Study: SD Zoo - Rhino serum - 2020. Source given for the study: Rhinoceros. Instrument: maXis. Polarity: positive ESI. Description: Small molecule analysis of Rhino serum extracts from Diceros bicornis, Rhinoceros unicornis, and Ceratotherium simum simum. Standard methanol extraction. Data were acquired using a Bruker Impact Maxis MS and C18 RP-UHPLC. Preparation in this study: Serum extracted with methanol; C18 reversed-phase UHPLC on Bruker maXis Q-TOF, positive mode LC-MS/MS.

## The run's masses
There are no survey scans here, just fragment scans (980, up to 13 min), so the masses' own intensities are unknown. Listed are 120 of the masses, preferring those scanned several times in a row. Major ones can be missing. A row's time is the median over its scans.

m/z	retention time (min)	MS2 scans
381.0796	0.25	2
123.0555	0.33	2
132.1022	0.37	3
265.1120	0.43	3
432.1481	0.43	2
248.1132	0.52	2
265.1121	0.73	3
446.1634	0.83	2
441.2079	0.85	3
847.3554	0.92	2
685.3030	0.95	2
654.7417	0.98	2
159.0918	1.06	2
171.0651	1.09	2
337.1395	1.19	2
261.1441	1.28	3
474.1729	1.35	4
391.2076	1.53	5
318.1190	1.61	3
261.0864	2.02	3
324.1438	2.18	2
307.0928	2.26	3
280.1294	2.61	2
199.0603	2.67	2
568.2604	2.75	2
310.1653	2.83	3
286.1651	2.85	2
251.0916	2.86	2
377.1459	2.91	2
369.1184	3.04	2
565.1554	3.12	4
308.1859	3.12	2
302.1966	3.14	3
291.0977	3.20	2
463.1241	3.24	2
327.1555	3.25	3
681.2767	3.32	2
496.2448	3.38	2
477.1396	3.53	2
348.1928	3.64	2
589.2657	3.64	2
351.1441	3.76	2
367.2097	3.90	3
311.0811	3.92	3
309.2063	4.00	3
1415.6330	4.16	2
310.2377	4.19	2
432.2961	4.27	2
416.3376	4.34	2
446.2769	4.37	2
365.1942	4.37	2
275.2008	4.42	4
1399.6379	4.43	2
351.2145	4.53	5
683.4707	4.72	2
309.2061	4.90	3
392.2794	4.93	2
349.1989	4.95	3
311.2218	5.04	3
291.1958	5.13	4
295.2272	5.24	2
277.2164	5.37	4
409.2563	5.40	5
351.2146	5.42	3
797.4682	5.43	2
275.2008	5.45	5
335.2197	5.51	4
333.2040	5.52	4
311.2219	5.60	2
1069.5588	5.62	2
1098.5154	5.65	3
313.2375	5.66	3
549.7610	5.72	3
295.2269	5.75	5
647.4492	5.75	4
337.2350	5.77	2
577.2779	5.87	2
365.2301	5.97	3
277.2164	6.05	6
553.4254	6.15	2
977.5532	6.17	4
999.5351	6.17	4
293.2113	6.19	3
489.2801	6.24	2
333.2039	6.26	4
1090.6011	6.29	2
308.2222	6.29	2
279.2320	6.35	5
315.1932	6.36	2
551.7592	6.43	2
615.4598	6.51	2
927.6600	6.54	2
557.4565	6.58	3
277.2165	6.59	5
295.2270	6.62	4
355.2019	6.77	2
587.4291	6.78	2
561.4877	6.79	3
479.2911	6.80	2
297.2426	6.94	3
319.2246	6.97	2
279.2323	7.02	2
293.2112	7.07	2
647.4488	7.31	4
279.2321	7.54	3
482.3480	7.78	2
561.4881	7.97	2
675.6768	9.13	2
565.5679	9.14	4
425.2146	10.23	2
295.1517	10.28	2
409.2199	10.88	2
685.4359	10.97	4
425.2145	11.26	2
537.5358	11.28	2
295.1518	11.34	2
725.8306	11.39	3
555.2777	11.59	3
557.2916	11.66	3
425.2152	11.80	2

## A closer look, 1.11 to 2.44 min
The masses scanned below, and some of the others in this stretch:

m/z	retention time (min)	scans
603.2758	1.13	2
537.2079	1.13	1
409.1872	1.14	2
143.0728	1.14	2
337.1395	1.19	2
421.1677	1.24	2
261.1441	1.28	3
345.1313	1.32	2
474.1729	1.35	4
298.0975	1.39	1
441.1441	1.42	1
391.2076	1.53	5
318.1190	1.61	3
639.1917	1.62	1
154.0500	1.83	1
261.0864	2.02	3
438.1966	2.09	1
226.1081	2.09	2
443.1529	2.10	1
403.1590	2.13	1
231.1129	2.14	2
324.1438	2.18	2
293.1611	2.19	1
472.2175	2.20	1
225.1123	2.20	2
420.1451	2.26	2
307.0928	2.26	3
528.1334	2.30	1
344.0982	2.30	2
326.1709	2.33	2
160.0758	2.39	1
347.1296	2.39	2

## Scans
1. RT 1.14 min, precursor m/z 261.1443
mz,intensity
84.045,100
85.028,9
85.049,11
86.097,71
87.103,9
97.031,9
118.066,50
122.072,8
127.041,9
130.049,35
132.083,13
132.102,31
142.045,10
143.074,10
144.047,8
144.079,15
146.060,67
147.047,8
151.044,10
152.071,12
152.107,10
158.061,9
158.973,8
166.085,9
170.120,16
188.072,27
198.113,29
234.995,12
Likely gamma-Glutamylleucine, CC(C)CC(NC(=O)CCC(N)C(=O)O)C(=O)O or a close isomer (C11H20N2O5, [M+H]+). This scan alone may not settle the call.
Peak assignments:
- 198.113 = C10H16NO3+ loss of CH5NO2
- 158.061 = C10H8NO+
- 152.107 = C9H14NO+
- 152.071 = C8H10NO2+
- 146.060 = C9H8NO+
- 132.102 = C6H14NO2+
- 130.049 = C5H8NO3+
- 118.066 = C8H8N+
- 86.097 = C5H12N+
- 85.028 = C4H5O2+
- 84.045 = C4H6NO+
Chance of each structure for C11H20N2O5 [M+H]+:
- gamma-Glutamylleucine, CC(C)CC(NC(=O)CCC(N)C(=O)O)C(=O)O 0.39
- gamma-Glu-Ile, CCC(C)C(NC(=O)CCC(N)C(=O)O)C(=O)O 0.04
- CC(C)CC(NC(CCC(N)=O)C(=O)O)C(=O)O 0.03
- not listed 0.54

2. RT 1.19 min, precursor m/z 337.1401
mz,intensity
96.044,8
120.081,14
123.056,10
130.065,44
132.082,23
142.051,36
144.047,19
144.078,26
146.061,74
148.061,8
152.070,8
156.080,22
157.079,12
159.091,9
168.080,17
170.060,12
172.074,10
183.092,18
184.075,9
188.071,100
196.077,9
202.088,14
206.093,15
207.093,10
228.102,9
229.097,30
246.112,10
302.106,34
C16H21N2O6+; most likely C16H20N2O6 as [M+H]+. No structure assigned.
Peak assignments:
- 229.097 = C13H13N2O2+
- 228.102 = C14H14NO2+
- 202.088 = C12H12NO2+
- 196.077 = C13H10NO+
- 188.071 = C11H10NO2+
- 183.092 = C12H11N2+
- 168.080 = C9H12O3+•
- 159.091 = C10H11N2+
- 152.070 = C8H10NO2+
- 148.061 = C5H10NO4+
- 146.061 = C9H8NO+
- 142.051 = C6H8NO3+
- 132.082 = C9H10N+
- 123.056 = C6H7N2O+
- 120.081 = C8H10N+
- 96.044 = C5H6NO+
Chance of each structure for C16H20N2O6 [M+H]+:
- NC(Cc1cn(C2OCC(O)C(O)C2O)c2ccccc12)C(=O)O 0.11
- NC(Cc1cn(C2OC(CO)C(O)C2O)c2ccccc12)C(=O)O (in silico) 0.09
- O=C(O)C1Cc2c([nH]c3ccccc23)C(C(O)C(O)C(O)CO)N1 0.08
- NC(Cc1c(C2OCC(O)C(O)C2O)[nH]c2ccccc12)C(=O)O 0.07
- not listed 0.65

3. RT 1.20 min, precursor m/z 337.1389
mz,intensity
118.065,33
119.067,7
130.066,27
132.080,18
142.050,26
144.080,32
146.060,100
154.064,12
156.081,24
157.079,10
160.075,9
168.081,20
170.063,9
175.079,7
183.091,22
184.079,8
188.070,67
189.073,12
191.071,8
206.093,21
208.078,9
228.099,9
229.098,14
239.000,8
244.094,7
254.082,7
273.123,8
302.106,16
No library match. Formula: undetermined. Fragments with one fitting formula: 156.081 C11H10N+, 142.050 C6H8NO3+, 118.065 C8H8N+.

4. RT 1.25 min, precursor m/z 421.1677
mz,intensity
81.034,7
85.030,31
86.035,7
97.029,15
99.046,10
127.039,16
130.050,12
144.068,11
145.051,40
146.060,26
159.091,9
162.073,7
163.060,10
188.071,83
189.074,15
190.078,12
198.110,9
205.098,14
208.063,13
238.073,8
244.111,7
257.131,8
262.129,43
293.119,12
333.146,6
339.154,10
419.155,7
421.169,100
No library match. Formula: undetermined. Fragments with one fitting formula: 127.039 C6H7O3+.

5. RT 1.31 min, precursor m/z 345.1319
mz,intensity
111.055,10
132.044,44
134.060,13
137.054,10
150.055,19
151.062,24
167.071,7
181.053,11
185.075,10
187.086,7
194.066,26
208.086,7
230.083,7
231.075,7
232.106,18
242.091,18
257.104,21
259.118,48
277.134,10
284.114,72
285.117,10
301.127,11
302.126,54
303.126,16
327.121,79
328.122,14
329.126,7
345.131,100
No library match. Formula: undetermined. Mass differences fit H2O to 327.121, HNCO to 302.126. Fragments with one fitting formula: 151.062 C6H7N4O+, 134.060 C8H8NO+.

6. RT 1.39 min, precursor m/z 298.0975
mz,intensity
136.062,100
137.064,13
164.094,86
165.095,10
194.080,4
C11H16N5O3S+; most likely C11H15N5O3S as [M+H]+. No structure assigned.
Peak assignments:
- 164.094 = C7H10N5+
- 136.062 = C5H6N5+
Chance of each structure for C11H15N5O3S [M+H]+:
- 5'-methylthioadenosine, CSCC1OC(n2cnc3c(N)ncnc32)C(O)C1O 0.26
- CC1(n2cnc3c(N)ncnc32)OC(CO)C(O)C1S 0.03
- not listed 0.71

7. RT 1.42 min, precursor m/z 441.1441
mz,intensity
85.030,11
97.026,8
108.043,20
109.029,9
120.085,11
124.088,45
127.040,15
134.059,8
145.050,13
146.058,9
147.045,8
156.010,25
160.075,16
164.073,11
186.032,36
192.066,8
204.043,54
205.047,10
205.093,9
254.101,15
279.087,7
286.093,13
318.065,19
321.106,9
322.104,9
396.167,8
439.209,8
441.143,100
Likely Cc1cc(C)nc(NS(=O)(=O)c2ccc(NC3OC(CO)C(O)C(O)C3O)cc2)n1 (C18H24N4O7S, [M+H]+).
Peak assignments:
- 441.143 = C18H25N4O7S+ (precursor)
- 322.104 = C14H16N3O6+
- 318.065 = C12H16NO7S+
- 286.093 = C12H16NO7+
- 279.087 = C14H15O6+
- 254.101 = C16H16NS+
- 205.093 = C6H13N4O4+
- 192.066 = C10H10NO3+
- 160.075 = C8H8N4+•
- 147.045 = C9H7O2+
- 145.050 = C6H9O4+
- 134.059 = C6H6N4+•
- 127.040 = C6H7O3+
- 124.088 = C6H10N3+
- 120.085 = C5H14NS+
- 109.029 = C6H5O2+
- 108.043 = C4H4N4+•
- 85.030 = C4H5O2+
Chance of each structure for C18H24N4O7S [M+H]+:
- Cc1cc(C)nc(NS(=O)(=O)c2ccc(NC3OC(CO)C(O)C(O)C3O)cc2)n1 0.71
- not listed 0.29

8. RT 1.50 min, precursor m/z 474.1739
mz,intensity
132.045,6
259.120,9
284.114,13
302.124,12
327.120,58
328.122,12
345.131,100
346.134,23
Likely Folinic acid, Nc1nc(=O)c2c([nH]1)NCC(CNc1ccc(C(=O)NC(CCC(=O)O)C(=O)O)cc1)N2C=O (C20H23N7O7, [M+H]+). Class: Carboxylic acids and derivatives.
Peak assignments:
- 345.131 = C15H17N6O4+
- 302.124 = C13H20NO7+
- 259.120 = C13H15N4O2+
- 132.045 = C8H6NO+
Chance of each structure for C20H23N7O7 [M+H]+:
- Folinic acid, Nc1nc(=O)c2c([nH]1)NCC(CNc1ccc(C(=O)NC(CCC(=O)O)C(=O)O)cc1)N2C=O 0.75
- CN1C(=O)c2nc(N)nc(=O)n2CC1CNc1ccc(C(=O)NC(CCC(=O)O)C(=O)O)cc1 0.05
- 10-Formyltetrahydrofolate, Nc1nc2c(c(=O)[nH]1)NC(CN(C=O)c1ccc(C(=O)NC(CCC(=O)O)C(=O)O)cc1)CN2 0.03
- not listed 0.17

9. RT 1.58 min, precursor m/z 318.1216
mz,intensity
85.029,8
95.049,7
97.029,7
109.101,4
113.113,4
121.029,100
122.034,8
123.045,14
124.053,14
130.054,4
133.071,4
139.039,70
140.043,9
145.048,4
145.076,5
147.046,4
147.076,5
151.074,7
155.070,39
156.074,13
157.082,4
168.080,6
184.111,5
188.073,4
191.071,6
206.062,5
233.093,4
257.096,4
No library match. Formula: undetermined. Fragments with one fitting formula: 145.076 C9H9N2+, 95.049 C6H7O+.

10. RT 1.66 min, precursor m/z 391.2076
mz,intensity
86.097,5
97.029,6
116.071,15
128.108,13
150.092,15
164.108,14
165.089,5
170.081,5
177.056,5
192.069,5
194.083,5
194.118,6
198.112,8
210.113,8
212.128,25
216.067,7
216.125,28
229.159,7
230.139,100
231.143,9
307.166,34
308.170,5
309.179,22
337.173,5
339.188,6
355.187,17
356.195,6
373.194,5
C17H31N2O8+; most likely C17H30N2O8 as [M+H]+. No structure assigned. Class: Carboxylic acids and derivatives.
Peak assignments:
- 355.187 = C17H27N2O6+ loss of 2 H2O
- 307.166 = C16H23N2O4+
- 230.139 = C11H20NO4+
- 229.159 = C16H21O+
- 216.125 = C10H18NO4+
- 212.128 = C11H18NO3+
- 210.113 = C11H16NO3+
- 194.118 = C11H16NO2+
- 177.056 = C10H9O3+
- 170.081 = C8H12NO3+
- 164.108 = C10H14NO+
- 150.092 = C9H12NO+
- 128.108 = C7H14NO+
- 116.071 = C5H10NO2+
- 97.029 = C5H5O2+
- 86.097 = C5H12N+
Chance of each structure for C17H30N2O8 [M+H]+:
- CC(C)CC(NCC(=O)C(O)C(O)C(O)CO)C(=O)N1CCCC1C(=O)O (in silico) 0.17
- CCC(C)C(NCC(=O)C(O)C(O)C(O)CO)C(=O)N1CCCC1C(=O)O (in silico) 0.03
- not listed 0.80

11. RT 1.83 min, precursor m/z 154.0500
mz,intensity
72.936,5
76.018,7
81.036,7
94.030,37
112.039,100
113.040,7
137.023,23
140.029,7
C7H8NO3+; most likely C7H7NO3 as [M+H]+. No structure assigned.
Peak assignments:
- 137.023 = C7H5O3+ loss of NH3
- 112.039 = C5H6NO2+ loss of C2H2O
- 94.030 = C5H4NO+ loss of C2H4O2

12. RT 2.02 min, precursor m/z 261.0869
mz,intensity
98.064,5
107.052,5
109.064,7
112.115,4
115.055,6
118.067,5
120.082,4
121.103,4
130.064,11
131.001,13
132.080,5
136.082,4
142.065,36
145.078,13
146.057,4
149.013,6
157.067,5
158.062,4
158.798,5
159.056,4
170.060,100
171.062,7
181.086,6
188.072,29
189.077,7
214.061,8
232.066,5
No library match. Formula candidates: C13H13N2O4+, score 0.39. Fragments with one fitting formula: 142.065 C10H8N+.

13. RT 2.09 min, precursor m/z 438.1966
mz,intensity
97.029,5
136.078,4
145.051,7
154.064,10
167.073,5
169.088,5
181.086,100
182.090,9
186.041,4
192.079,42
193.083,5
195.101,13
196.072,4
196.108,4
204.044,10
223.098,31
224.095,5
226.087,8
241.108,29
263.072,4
C18H32NO11+; most likely C18H28O11 as [M+NH4]+. No structure assigned.
Peak assignments:
- 241.108 = C12H17O5+
- 226.087 = C14H12NO2+
- 223.098 = C12H15O4+
- 195.101 = C11H15O3+
- 192.079 = C11H12O3+•
- 186.041 = C7H8NO5+
- 181.086 = C10H13O3+
- 97.029 = C5H5O2+

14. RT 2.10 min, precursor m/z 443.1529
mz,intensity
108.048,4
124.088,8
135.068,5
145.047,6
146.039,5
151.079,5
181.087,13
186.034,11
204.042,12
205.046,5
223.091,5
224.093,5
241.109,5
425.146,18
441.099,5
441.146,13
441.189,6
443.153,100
Elutes with scan 13, and the two masses fit one molecule, C18H28O11, as [M+NH4]+ there and [M+Na]+ here. That would make the ion C18H28NaO11+.

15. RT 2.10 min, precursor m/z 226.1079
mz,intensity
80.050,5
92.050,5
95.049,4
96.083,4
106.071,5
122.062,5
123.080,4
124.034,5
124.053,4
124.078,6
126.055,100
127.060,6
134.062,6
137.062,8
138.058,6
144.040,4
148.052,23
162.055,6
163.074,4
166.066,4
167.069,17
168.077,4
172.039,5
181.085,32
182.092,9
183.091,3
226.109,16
Ion formula probably C11H16NO4+. This scan alone may not settle the call.
Peak assignments:
- 226.109 = C11H16NO4+ (precursor)
- 162.055 = C9H8NO2+
- 148.052 = C9H8O2+•
- 126.055 = C6H8NO2+
- 95.049 = C6H7O+
- 92.050 = C6H6N+
- 80.050 = C5H6N+

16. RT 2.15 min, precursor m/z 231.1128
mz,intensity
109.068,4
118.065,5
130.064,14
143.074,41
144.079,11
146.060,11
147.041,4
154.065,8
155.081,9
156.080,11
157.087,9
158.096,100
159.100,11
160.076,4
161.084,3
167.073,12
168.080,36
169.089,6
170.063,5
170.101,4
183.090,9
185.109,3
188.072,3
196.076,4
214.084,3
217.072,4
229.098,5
Likely Tetrahydroharman-3-carboxylic acid, CC1NC(C(=O)O)Cc2c1[nH]c1ccccc21 (C13H14N2O2, [M+H]+). Class: Harmala alkaloids. This scan alone may not settle the call.
Peak assignments:
- 168.080 = C12H10N+ loss of CH5NO2
- 167.073 = C12H9N+•
- 158.096 = C11H12N+ loss of C2H3NO2
- 156.080 = C11H10N+ loss of C2H5NO2
- 154.065 = C11H8N+ loss of C2H7NO2
- 146.060 = C9H8NO+ loss of C4H7NO
- 143.074 = C10H9N+•
- 118.065 = C8H8N+
Chance of each structure for C13H14N2O2 [M+H]+:
- Tetrahydroharman-3-carboxylic acid, CC1NC(C(=O)O)Cc2c1[nH]c1ccccc21 0.80
- not listed 0.20

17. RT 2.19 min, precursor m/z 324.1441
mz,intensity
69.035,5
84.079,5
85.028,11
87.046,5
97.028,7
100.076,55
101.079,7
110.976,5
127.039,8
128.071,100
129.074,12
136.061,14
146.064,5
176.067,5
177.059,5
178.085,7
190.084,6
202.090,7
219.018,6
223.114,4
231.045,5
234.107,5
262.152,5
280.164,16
Ion formula probably C16H22NO6+.
Peak assignments:
- 136.061 = C4H10NO4+
- 128.071 = C6H10NO2+
- 127.039 = C6H7O3+
- 100.076 = C5H10NO+
- 97.028 = C5H5O2+
- 85.028 = C4H5O2+

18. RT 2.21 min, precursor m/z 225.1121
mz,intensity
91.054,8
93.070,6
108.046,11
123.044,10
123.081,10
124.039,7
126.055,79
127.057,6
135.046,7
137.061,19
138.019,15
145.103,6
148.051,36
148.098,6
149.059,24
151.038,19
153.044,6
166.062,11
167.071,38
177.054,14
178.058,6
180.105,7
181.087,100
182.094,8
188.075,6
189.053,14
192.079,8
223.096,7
C12H17O4+; most likely C12H16O4 as [M+H]+. No structure assigned.

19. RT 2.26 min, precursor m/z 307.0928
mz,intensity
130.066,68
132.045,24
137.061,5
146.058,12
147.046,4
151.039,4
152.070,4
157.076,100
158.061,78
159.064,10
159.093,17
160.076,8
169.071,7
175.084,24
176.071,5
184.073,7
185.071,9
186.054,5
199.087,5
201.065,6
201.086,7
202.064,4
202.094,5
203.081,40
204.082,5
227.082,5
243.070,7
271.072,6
C14H15N2O6+; most likely C14H14N2O6 as [M+H]+. No structure assigned.
Peak assignments:
- 271.072 = C14H11N2O4+ loss of 2 H2O
- 227.082 = C13H11N2O2+ loss of CH4O4
- 199.087 = C12H11N2O+
- 185.071 = C11H9N2O+
- 176.071 = C10H10NO2+
- 160.076 = C10H10NO+
- 159.093 = C10H11N2+
- 158.061 = C10H8NO+
- 157.076 = C10H9N2+
- 151.039 = C8H7O3+
- 132.045 = C8H6NO+
- 130.066 = C9H8N+

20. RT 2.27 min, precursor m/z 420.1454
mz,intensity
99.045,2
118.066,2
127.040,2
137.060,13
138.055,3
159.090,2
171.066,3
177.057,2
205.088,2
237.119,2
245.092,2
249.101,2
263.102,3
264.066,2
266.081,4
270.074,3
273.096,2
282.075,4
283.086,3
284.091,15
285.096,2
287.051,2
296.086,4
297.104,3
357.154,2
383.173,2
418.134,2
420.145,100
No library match. Formula: undetermined. Fragments with one fitting formula: 138.055 C7H8NO2+, 127.040 C6H7O3+.

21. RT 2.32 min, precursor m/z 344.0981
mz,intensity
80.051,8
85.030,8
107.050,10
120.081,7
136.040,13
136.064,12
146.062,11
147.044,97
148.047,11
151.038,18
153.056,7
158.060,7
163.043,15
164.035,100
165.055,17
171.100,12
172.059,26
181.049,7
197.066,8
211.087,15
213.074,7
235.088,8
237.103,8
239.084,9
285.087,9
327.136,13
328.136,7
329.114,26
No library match. Formula: undetermined. Mass differences fit C6H12O6 to 164.035. Fragments with one fitting formula: 120.081 C8H10N+, 107.050 C7H7O+.

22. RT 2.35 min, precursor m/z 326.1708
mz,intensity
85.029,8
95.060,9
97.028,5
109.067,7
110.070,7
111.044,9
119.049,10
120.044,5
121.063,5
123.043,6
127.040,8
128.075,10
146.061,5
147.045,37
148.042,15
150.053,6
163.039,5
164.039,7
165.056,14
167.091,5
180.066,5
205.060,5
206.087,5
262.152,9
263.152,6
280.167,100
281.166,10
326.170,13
C15H24N3O5+; most likely C15H23N3O5 as [M+H]+. No structure assigned. This scan alone may not settle the call.
Peak assignments:
- 326.170 = C15H24N3O5+ (precursor)
- 280.167 = C14H22N3O3+ loss of CH2O2
- 180.066 = C9H10NO3+
- 165.056 = C9H9O3+
- 163.039 = C9H7O3+
- 147.045 = C9H7O2+
- 146.061 = C9H8NO+
- 127.040 = C6H7O3+
- 120.044 = C7H6NO+
- 119.049 = C8H7O+
- 111.044 = C6H7O2+
- 97.028 = C5H5O2+
- 85.029 = C4H5O2+

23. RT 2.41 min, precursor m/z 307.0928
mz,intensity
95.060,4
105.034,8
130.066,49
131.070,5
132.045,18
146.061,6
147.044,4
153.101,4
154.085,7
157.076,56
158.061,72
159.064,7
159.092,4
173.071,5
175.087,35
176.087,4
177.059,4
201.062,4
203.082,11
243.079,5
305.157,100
C14H15N2O6+; most likely C14H14N2O6 as [M+H]+. No structure assigned. This scan alone may not settle the call.
Peak assignments:
- 203.082 = C11H11N2O2+
- 175.087 = C10H11N2O+
- 173.071 = C10H9N2O+
- 158.061 = C10H8NO+
- 157.076 = C10H9N2+
- 146.061 = C9H8NO+
- 132.045 = C8H6NO+
- 130.066 = C9H8N+
- 105.034 = C7H5O+
- 95.060 = C5H7N2+

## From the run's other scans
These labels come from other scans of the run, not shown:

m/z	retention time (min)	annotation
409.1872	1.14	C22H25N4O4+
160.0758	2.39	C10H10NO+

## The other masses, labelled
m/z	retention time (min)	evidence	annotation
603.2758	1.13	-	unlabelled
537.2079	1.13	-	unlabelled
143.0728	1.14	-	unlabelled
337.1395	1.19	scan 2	probably C16H20N2O6 [M+H]+
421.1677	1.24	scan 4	unlabelled
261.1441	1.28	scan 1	likely gamma-Glutamylleucine or an isomer, C11H20N2O5 [M+H]+
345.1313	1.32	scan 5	unlabelled
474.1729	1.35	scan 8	likely Folinic acid, C20H23N7O7 [M+H]+
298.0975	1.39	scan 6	probably C11H15N5O3S [M+H]+
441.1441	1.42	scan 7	likely Cc1cc(C)nc(NS(=O)(=O)c2ccc(NC3OC(CO)C(O)C(O)C3O)cc2)n1, C18H24N4O7S [M+H]+
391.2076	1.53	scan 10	probably C17H30N2O8 [M+H]+
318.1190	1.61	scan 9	unlabelled
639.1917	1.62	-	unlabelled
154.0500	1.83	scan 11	probably C7H7NO3 [M+H]+
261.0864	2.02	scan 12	unlabelled
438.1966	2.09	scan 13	probably C18H28O11 [M+NH4]+
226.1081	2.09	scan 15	tentatively C11H16NO4+
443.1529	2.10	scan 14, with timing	probably [M+Na]+ of the molecule that gives 438.1966 (C18H28O11)
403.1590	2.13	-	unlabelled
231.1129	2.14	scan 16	likely Tetrahydroharman-3-carboxylic acid, C13H14N2O2 [M+H]+
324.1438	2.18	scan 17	tentatively C16H22NO6+
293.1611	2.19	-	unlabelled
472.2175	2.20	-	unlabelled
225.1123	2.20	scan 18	probably C12H16O4 [M+H]+
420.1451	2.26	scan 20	unlabelled
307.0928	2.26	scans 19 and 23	probably C14H14N2O6 [M+H]+
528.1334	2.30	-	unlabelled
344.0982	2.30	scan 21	unlabelled
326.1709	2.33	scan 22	probably C15H23N3O5 [M+H]+
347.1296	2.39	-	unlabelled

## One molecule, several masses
- At 2.09 min, 2 masses probably come from one molecule, C18H28O11: 438.1966 [M+NH4]+ and 443.1529 [M+Na]+.